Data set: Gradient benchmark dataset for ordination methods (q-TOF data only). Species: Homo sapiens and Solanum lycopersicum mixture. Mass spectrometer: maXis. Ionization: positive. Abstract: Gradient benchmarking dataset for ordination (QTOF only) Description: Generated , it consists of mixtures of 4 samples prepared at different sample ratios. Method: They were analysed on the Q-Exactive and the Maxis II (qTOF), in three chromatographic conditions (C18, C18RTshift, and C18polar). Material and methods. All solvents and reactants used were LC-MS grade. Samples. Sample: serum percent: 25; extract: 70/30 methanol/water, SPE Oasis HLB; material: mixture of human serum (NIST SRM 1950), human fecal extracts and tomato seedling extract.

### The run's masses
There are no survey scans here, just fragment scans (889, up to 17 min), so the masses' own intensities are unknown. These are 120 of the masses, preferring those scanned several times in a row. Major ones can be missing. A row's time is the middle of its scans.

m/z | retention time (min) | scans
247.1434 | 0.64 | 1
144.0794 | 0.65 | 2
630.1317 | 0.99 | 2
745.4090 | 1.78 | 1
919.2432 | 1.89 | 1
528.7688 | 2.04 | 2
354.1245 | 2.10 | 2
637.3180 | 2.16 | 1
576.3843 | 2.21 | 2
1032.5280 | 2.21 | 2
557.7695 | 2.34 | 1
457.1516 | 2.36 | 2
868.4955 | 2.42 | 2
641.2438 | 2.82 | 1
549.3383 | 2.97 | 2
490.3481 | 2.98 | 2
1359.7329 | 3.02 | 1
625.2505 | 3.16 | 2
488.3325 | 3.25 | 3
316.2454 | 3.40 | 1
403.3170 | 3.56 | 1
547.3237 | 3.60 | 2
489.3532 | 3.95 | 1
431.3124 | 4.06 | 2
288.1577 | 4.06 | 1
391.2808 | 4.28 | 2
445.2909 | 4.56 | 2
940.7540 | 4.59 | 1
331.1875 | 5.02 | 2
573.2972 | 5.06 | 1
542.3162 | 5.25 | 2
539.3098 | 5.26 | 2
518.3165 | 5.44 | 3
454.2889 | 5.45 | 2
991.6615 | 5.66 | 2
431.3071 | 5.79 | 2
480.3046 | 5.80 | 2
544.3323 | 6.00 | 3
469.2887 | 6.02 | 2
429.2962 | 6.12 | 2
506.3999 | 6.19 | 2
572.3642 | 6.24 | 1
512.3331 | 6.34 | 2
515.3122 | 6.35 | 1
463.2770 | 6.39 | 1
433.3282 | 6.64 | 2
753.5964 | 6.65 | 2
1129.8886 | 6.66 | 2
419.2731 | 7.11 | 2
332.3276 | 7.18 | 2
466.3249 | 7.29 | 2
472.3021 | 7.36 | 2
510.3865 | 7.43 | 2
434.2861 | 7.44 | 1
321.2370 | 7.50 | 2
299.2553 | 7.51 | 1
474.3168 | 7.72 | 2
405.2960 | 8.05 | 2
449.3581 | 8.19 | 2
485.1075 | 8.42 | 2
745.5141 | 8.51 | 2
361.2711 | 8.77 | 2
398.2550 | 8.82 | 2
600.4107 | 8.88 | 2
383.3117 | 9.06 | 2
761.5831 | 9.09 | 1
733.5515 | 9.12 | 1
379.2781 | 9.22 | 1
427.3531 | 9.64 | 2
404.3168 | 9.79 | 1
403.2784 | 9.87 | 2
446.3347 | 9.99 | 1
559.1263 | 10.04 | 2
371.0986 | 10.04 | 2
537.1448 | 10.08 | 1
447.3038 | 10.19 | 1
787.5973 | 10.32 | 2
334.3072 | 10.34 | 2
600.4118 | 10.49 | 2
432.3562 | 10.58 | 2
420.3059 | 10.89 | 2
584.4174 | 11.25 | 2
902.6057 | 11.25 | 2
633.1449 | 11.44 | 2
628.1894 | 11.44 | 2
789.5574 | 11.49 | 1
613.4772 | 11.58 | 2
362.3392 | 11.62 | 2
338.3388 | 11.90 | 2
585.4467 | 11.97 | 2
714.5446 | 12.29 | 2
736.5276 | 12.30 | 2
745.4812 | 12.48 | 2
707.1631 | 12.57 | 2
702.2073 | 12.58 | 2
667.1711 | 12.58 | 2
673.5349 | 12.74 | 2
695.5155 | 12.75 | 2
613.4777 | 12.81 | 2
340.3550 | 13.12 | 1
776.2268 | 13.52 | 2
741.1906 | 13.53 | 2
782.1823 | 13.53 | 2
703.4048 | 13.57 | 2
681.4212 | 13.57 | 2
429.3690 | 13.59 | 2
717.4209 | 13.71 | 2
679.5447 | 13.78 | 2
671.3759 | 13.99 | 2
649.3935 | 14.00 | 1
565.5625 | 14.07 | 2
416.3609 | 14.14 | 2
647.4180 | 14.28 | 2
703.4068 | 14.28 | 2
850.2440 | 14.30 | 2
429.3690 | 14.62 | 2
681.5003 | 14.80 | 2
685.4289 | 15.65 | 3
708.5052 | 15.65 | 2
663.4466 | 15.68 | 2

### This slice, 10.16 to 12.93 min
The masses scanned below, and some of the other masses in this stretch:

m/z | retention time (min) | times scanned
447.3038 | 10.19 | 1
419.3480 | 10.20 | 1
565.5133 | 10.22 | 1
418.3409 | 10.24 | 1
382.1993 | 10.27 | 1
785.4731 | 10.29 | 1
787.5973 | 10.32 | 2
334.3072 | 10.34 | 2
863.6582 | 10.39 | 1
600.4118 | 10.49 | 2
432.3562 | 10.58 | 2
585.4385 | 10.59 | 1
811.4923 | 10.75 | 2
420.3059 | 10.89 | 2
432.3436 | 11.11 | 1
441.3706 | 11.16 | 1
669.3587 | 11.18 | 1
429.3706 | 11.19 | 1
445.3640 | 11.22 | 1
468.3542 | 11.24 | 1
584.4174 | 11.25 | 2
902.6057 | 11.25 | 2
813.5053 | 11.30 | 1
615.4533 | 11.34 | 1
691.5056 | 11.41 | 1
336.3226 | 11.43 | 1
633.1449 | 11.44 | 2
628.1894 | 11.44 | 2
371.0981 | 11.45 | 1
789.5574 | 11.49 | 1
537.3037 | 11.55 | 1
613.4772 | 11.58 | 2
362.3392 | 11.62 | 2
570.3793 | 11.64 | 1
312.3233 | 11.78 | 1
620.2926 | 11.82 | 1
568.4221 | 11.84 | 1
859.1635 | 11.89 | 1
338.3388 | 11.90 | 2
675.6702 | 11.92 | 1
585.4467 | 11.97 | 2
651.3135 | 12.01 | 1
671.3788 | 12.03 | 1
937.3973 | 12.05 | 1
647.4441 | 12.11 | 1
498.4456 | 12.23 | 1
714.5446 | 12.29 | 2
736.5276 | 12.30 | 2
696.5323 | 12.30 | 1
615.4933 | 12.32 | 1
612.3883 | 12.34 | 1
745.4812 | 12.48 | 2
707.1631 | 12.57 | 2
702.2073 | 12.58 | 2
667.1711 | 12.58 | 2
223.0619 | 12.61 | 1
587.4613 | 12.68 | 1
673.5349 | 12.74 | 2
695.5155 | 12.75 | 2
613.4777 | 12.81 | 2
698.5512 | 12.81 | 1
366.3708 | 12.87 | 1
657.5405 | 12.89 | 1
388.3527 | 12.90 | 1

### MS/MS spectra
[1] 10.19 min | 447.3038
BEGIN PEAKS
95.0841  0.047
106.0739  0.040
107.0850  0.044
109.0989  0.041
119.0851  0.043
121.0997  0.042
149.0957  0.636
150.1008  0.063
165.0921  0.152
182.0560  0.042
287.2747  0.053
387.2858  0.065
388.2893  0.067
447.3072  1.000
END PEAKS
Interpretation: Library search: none. Formula: undetermined. Neutral losses: C2H4O2 to 387.2858. Small ions: 149.0957 C10H13O+, 119.0851 C9H11+, 107.0850 C8H11+.

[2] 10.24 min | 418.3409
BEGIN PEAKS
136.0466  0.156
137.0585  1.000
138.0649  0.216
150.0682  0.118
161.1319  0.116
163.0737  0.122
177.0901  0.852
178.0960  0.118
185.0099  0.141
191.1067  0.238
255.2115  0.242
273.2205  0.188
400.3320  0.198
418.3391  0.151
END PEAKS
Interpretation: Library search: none. Ranked ion formulas (unconfirmed): C23H49NO3P+, score 0.24. Neutral losses: H2O to 400.3320. Small ions: 161.1319 C12H17+.

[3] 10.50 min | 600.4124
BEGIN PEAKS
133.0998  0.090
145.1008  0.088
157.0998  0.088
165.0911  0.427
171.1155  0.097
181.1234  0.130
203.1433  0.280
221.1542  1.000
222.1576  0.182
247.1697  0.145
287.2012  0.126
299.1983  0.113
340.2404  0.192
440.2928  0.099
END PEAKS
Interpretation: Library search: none. Formula: undetermined. Small ions: 171.1155 C13H15+, 165.0911 C10H13O2+, 145.1008 C11H13+.

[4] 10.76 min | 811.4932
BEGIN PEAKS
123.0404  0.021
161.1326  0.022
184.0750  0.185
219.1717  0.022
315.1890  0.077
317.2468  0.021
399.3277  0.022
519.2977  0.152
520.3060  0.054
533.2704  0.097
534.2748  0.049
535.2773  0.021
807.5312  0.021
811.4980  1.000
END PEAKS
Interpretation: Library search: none. Formula: undetermined. Small ions: 161.1326 C12H17+.

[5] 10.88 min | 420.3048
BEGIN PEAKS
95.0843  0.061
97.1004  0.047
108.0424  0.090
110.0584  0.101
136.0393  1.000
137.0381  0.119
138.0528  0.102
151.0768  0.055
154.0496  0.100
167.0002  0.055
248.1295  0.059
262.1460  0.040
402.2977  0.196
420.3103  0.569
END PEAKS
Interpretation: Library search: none. Ranked ion formulas (unconfirmed): C23H43NNaO4+, score 0.13. Neutral losses: H2O to 402.2977. Small ions: 154.0496 C7H8NO3+.

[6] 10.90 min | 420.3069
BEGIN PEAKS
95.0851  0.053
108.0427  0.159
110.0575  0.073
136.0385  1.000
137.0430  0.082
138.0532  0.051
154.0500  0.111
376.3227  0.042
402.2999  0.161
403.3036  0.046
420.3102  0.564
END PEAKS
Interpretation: Best ion formula, uncertain: C25H42NO4+. The call may need more than this one scan.
Ranked candidates for C25H41NO4 [M+H]+: 0.40 2-hydroxy-5-(octadecanoylamino)benzoic acid, CCCCCCCCCCCCCCCCCC(=O)Nc1ccc(O)c(C(=O)O)c1 | 0.60 something else
Peak assignments: 420.3102 precursor | 402.2999 C25H40NO3+ (loss of H2O) | 154.0500 C7H8NO3+ | 136.0385 C7H6NO2+ | 95.0851 C7H11+

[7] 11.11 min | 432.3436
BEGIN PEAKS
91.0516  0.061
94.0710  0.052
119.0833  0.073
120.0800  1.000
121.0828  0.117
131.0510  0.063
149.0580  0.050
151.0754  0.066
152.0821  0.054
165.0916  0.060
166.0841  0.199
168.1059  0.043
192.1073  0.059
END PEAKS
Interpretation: Likely N-Stearoyl phenylalanine, CCCCCCCCCCCCCCCCCC(=O)NC(Cc1ccccc1)C(=O)O or a close isomer (C27H45NO3, [M+H]+). Class: Carboxylic acids and derivatives. A better scan would help confirm this.
Peak assignments: 151.0754 C9H11O2+ | 120.0800 C8H10N+

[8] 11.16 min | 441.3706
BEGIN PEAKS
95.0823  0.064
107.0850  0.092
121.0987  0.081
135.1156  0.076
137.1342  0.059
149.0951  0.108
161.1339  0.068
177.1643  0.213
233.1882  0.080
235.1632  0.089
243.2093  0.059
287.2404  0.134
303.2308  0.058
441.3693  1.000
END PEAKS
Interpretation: Likely formula C30H48O2 ([M+H]+, ion C30H49O2+).

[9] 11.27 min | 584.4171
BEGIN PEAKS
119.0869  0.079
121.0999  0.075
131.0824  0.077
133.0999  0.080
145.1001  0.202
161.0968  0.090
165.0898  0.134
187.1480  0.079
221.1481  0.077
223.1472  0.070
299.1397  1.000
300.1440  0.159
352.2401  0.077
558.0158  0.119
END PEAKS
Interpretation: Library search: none. Formula: undetermined. Small ions: 145.1001 C11H13+, 133.0999 C10H13+.

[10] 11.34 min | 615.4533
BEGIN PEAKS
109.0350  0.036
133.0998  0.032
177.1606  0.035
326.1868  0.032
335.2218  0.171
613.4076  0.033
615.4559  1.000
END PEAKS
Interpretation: Best ion formula, uncertain: C36H64NaO6+.
Peak assignments: 615.4559 precursor | 335.2218 C20H31O4+ | 133.0998 C10H13+

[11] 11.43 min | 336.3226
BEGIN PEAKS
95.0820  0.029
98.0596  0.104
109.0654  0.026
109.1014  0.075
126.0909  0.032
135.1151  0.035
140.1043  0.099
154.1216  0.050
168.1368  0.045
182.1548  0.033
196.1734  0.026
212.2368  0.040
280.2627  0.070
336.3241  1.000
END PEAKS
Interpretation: The ion is C22H42NO+.
Peak assignments: 336.3241 precursor | 280.2627 C18H34NO+ (loss of C4H8) | 212.2368 C14H30N+ (loss of C8H12O) | 168.1368 C10H18NO+ (loss of C12H24) | 154.1216 C9H16NO+ (loss of C13H26) | 126.0909 C7H12NO+ | 109.1014 C8H13+ | 109.0654 C7H9O+ | 98.0596 C5H8NO+

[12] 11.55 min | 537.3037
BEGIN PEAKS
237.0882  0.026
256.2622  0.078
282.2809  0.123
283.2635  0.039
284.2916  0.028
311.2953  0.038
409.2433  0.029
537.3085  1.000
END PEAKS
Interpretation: Best ion formula, uncertain: C31H47NaO4P+. Another ion of the same compound would help confirm this.

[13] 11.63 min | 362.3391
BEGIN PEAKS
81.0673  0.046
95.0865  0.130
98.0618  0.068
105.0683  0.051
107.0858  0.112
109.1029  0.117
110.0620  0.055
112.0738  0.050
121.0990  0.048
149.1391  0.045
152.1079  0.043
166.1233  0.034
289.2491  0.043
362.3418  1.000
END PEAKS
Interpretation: Best ion formula, uncertain: C24H44NO+.

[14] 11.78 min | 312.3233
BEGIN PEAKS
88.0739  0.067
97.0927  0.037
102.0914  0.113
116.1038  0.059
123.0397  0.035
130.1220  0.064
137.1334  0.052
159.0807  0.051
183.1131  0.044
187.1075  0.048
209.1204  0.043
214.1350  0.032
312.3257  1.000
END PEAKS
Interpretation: Best ion formula, uncertain: C20H42NO+.

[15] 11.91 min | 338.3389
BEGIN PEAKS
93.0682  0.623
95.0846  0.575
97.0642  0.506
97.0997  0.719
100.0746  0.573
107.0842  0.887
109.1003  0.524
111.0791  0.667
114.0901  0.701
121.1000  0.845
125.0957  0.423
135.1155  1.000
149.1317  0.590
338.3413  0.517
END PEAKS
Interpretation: Likely formula C22H43NO ([M+H]+, ion C22H44NO+).
Peak assignments: 338.3413 precursor | 149.1317 C11H17+ | 135.1155 C10H15+ | 125.0957 C8H13O+ | 121.1000 C9H13+ | 114.0901 C6H12NO+ | 109.1003 C8H13+ | 100.0746 C5H10NO+ | 97.0642 C6H9O+ | 95.0846 C7H11+

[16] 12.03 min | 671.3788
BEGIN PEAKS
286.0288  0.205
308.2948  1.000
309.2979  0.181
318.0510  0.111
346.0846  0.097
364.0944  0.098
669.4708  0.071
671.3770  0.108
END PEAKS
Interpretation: Best ion formula, uncertain: C38H56ClN2O6+.
Ranked candidates for C38H55ClN2O6 [M+H]+: 0.21 CCCCCCCCC=CCCCCCCCC(=O)NCCOCc1nc(C)c(C(=O)OC)c(-c2ccccc2Cl)c1C(=O)OCC (in silico) | 0.79 something else
Peak assignments: 671.3770 precursor | 318.0510 C16H13ClNO4+ | 308.2948 C20H38NO+

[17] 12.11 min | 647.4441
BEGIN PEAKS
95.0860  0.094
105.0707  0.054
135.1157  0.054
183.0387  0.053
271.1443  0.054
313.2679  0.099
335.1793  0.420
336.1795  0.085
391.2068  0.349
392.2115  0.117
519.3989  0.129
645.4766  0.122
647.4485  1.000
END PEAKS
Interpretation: Likely formula C36H64O8 ([M+Na]+, ion C36H64NaO8+).

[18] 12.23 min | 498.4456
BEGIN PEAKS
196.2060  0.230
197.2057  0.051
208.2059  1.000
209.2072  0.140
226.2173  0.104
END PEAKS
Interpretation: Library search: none. Ranked ion formulas (unconfirmed): C30H60NO4+, score 0.50. Top candidate: [M+H]+ of C30H59NO4. Under C30H60NO4+: assigned ions: 208.2059 C14H26N+, 196.2060 C13H26N+.

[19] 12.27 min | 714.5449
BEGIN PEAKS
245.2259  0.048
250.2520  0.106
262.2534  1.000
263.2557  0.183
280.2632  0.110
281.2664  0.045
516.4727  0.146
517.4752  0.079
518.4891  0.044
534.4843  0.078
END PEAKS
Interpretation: Likely formula C40H75NO9 ([M+H]+, ion C40H76NO9+).
Peak assignments: 534.4843 C34H64NO3+ (loss of C6H12O6) | 518.4891 C34H64NO2+ (loss of C6H12O7) | 517.4752 C38H61+ | 280.2632 C18H34NO+ | 262.2534 C18H32N+ | 250.2520 C17H32N+ | 245.2259 C18H29+

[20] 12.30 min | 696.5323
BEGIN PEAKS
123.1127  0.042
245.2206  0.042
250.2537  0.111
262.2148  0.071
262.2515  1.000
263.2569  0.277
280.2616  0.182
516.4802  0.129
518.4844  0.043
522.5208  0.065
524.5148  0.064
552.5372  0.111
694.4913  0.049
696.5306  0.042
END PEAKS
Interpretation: Appears at about the same time as scan 19, and together they fit one molecule, C40H75NO9, as [M+H]+ there and [M+H-H2O]+ here. That would make the ion C40H74NO8+.
Peak assignments: 696.5306 precursor | 522.5208 C34H68NO2+ (loss of C6H6O6) | 280.2616 C18H34NO+ | 262.2515 C18H32N+ | 262.2148 C17H28NO+

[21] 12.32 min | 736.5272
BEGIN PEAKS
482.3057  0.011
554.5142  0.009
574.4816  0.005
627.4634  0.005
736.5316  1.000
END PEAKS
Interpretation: Comes out with scan 19, and the two masses fit one molecule, C40H75NO9, as [M+H]+ there and [M+Na]+ here. That would make the ion C40H75NNaO9+.
Peak assignments: 736.5316 precursor | 554.5142 C34H68NO4+ (loss of C6H7NaO5) | 482.3057 C24H45NNaO7+

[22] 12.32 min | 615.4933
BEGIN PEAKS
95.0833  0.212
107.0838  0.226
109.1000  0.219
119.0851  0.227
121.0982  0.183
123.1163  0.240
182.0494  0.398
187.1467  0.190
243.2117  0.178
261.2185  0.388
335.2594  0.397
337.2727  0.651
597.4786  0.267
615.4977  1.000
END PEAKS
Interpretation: The ion is C39H67O5+. A better scan would help confirm this.

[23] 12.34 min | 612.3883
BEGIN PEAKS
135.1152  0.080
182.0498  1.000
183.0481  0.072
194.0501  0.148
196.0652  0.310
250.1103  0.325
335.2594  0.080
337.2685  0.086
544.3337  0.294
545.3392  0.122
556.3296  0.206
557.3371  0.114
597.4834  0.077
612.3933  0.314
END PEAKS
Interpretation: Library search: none. Formula: undetermined. Neutral losses: C4H8 to 556.3296.

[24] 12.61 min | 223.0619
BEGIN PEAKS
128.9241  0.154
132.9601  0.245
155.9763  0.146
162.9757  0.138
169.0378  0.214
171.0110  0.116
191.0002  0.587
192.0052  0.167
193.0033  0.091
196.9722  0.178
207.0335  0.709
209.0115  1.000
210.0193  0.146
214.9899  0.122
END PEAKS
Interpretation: Reads as metal adduct ion.

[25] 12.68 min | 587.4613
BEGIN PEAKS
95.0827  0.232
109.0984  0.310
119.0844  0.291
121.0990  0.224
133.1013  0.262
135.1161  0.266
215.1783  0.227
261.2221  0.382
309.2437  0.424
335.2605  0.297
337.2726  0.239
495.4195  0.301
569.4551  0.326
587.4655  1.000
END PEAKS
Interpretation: Best ion formula, uncertain: C37H63O5+. The call may need more than this one scan.

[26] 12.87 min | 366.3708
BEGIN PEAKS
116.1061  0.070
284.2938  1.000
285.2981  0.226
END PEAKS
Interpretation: The ion is C24H48NO+.
Ranked candidates for C24H47NO [M+H]+: 0.22 N-cyclohexyloctadecanamide, CCCCCCCCCCCCCCCCCC(=O)NC1CCCCC1 | 0.04 N-(3-ethylcyclobutyl)octadecanamide, CCCCCCCCCCCCCCCCCC(=O)NC1CC(CC)C1 | 0.03 N-cyclohexyl-7-ethyl-2-pentylundecanamide, CCCCCC(CCCCC(CC)CCCC)C(=O)NC1CCCCC1 | 0.71 something else
Peak assignments: 284.2938 C18H38NO+ (loss of C6H10) | 116.1061 C6H14NO+

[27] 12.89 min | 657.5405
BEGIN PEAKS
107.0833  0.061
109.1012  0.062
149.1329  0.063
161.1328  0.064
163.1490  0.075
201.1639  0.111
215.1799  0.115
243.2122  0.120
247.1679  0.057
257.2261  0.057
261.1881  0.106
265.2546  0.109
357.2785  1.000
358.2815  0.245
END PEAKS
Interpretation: Best ion formula, uncertain: C42H73O5+. Another ion of the same compound would help confirm this.
Peak assignments: 357.2785 C24H37O2+ | 257.2261 C19H29+ | 247.1679 C16H23O2+ | 201.1639 C15H21+ | 161.1328 C12H17+ | 149.1329 C11H17+ | 109.1012 C8H13+

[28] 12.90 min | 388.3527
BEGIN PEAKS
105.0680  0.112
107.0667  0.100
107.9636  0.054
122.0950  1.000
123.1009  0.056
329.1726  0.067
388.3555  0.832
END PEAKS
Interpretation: Best ion formula, uncertain: C26H46NO+. A better scan would help confirm this.

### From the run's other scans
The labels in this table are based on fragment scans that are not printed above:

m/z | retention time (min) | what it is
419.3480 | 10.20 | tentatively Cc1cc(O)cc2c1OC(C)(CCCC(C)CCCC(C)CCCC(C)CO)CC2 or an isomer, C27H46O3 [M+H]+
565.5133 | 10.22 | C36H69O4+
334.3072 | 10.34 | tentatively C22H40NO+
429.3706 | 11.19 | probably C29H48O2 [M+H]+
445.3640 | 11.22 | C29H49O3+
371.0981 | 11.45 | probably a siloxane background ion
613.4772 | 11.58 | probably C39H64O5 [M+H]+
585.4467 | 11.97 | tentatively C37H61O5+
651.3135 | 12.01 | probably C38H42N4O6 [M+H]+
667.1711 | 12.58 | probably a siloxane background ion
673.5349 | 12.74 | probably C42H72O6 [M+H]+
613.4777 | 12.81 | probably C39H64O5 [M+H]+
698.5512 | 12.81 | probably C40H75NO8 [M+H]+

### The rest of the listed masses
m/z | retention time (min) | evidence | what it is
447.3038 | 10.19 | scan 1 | unlabelled
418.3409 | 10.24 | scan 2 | unlabelled
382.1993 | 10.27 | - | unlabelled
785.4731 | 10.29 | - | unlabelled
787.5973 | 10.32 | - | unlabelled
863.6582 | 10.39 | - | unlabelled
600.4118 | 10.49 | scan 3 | unlabelled
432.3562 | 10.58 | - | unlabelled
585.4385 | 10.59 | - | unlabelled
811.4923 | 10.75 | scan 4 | unlabelled
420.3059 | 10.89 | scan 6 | tentatively C25H42NO4+
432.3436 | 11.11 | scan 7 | likely N-Stearoyl phenylalanine or an isomer, C27H45NO3 [M+H]+
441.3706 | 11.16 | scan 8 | probably C30H48O2 [M+H]+
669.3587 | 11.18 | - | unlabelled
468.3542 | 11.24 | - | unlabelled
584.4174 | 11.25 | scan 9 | unlabelled
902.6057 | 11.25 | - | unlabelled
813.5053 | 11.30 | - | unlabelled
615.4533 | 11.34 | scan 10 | tentatively C36H64NaO6+
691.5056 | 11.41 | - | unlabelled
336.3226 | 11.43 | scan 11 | C22H42NO+
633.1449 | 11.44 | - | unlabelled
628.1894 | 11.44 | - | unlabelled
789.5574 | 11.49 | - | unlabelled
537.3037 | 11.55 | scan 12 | tentatively C31H47NaO4P+
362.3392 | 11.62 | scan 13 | tentatively C24H44NO+
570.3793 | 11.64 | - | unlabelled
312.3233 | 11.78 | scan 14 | tentatively C20H42NO+
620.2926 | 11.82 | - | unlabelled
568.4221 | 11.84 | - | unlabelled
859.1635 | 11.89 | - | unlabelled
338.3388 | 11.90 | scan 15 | probably C22H43NO [M+H]+
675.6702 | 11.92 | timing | probably [2M+H]+ of the molecule that gives 338.3388 (C22H43NO)
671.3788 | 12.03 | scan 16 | tentatively C38H56ClN2O6+
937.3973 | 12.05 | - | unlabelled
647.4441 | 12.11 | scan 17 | probably C36H64O8 [M+Na]+
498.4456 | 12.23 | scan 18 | unlabelled
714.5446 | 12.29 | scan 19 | probably C40H75NO9 [M+H]+
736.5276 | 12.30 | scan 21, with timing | probably [M+Na]+ of the molecule that gives 714.5446 (C40H75NO9)
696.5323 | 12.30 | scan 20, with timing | probably [M+H-H2O]+ of the molecule that gives 714.5446 (C40H75NO9)
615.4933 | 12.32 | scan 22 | probably C39H67O5+
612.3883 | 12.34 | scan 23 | unlabelled
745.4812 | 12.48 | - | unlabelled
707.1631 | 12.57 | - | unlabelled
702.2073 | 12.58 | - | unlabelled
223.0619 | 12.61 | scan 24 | probably a metal adduct ion
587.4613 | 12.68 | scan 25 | tentatively C37H63O5+
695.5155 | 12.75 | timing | probably [M+Na]+ of the molecule that gives 673.5349 (C42H72O6)
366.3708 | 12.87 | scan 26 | C24H48NO+
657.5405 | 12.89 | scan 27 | tentatively C42H73O5+
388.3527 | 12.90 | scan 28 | tentatively C26H46NO+

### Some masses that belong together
- At 11.90 min, 2 masses probably come from one molecule, C22H43NO: 338.3388 [M+H]+ and 675.6702 [2M+H]+.
- At 12.29 min, 3 masses probably come from one molecule, C40H75NO9: 714.5446 [M+H]+, 736.5276 [M+Na]+ and 696.5323 [M+H-H2O]+.
- At 12.74 min, 2 masses probably come from one molecule, C42H72O6: 673.5349 [M+H]+ and 695.5155 [M+Na]+.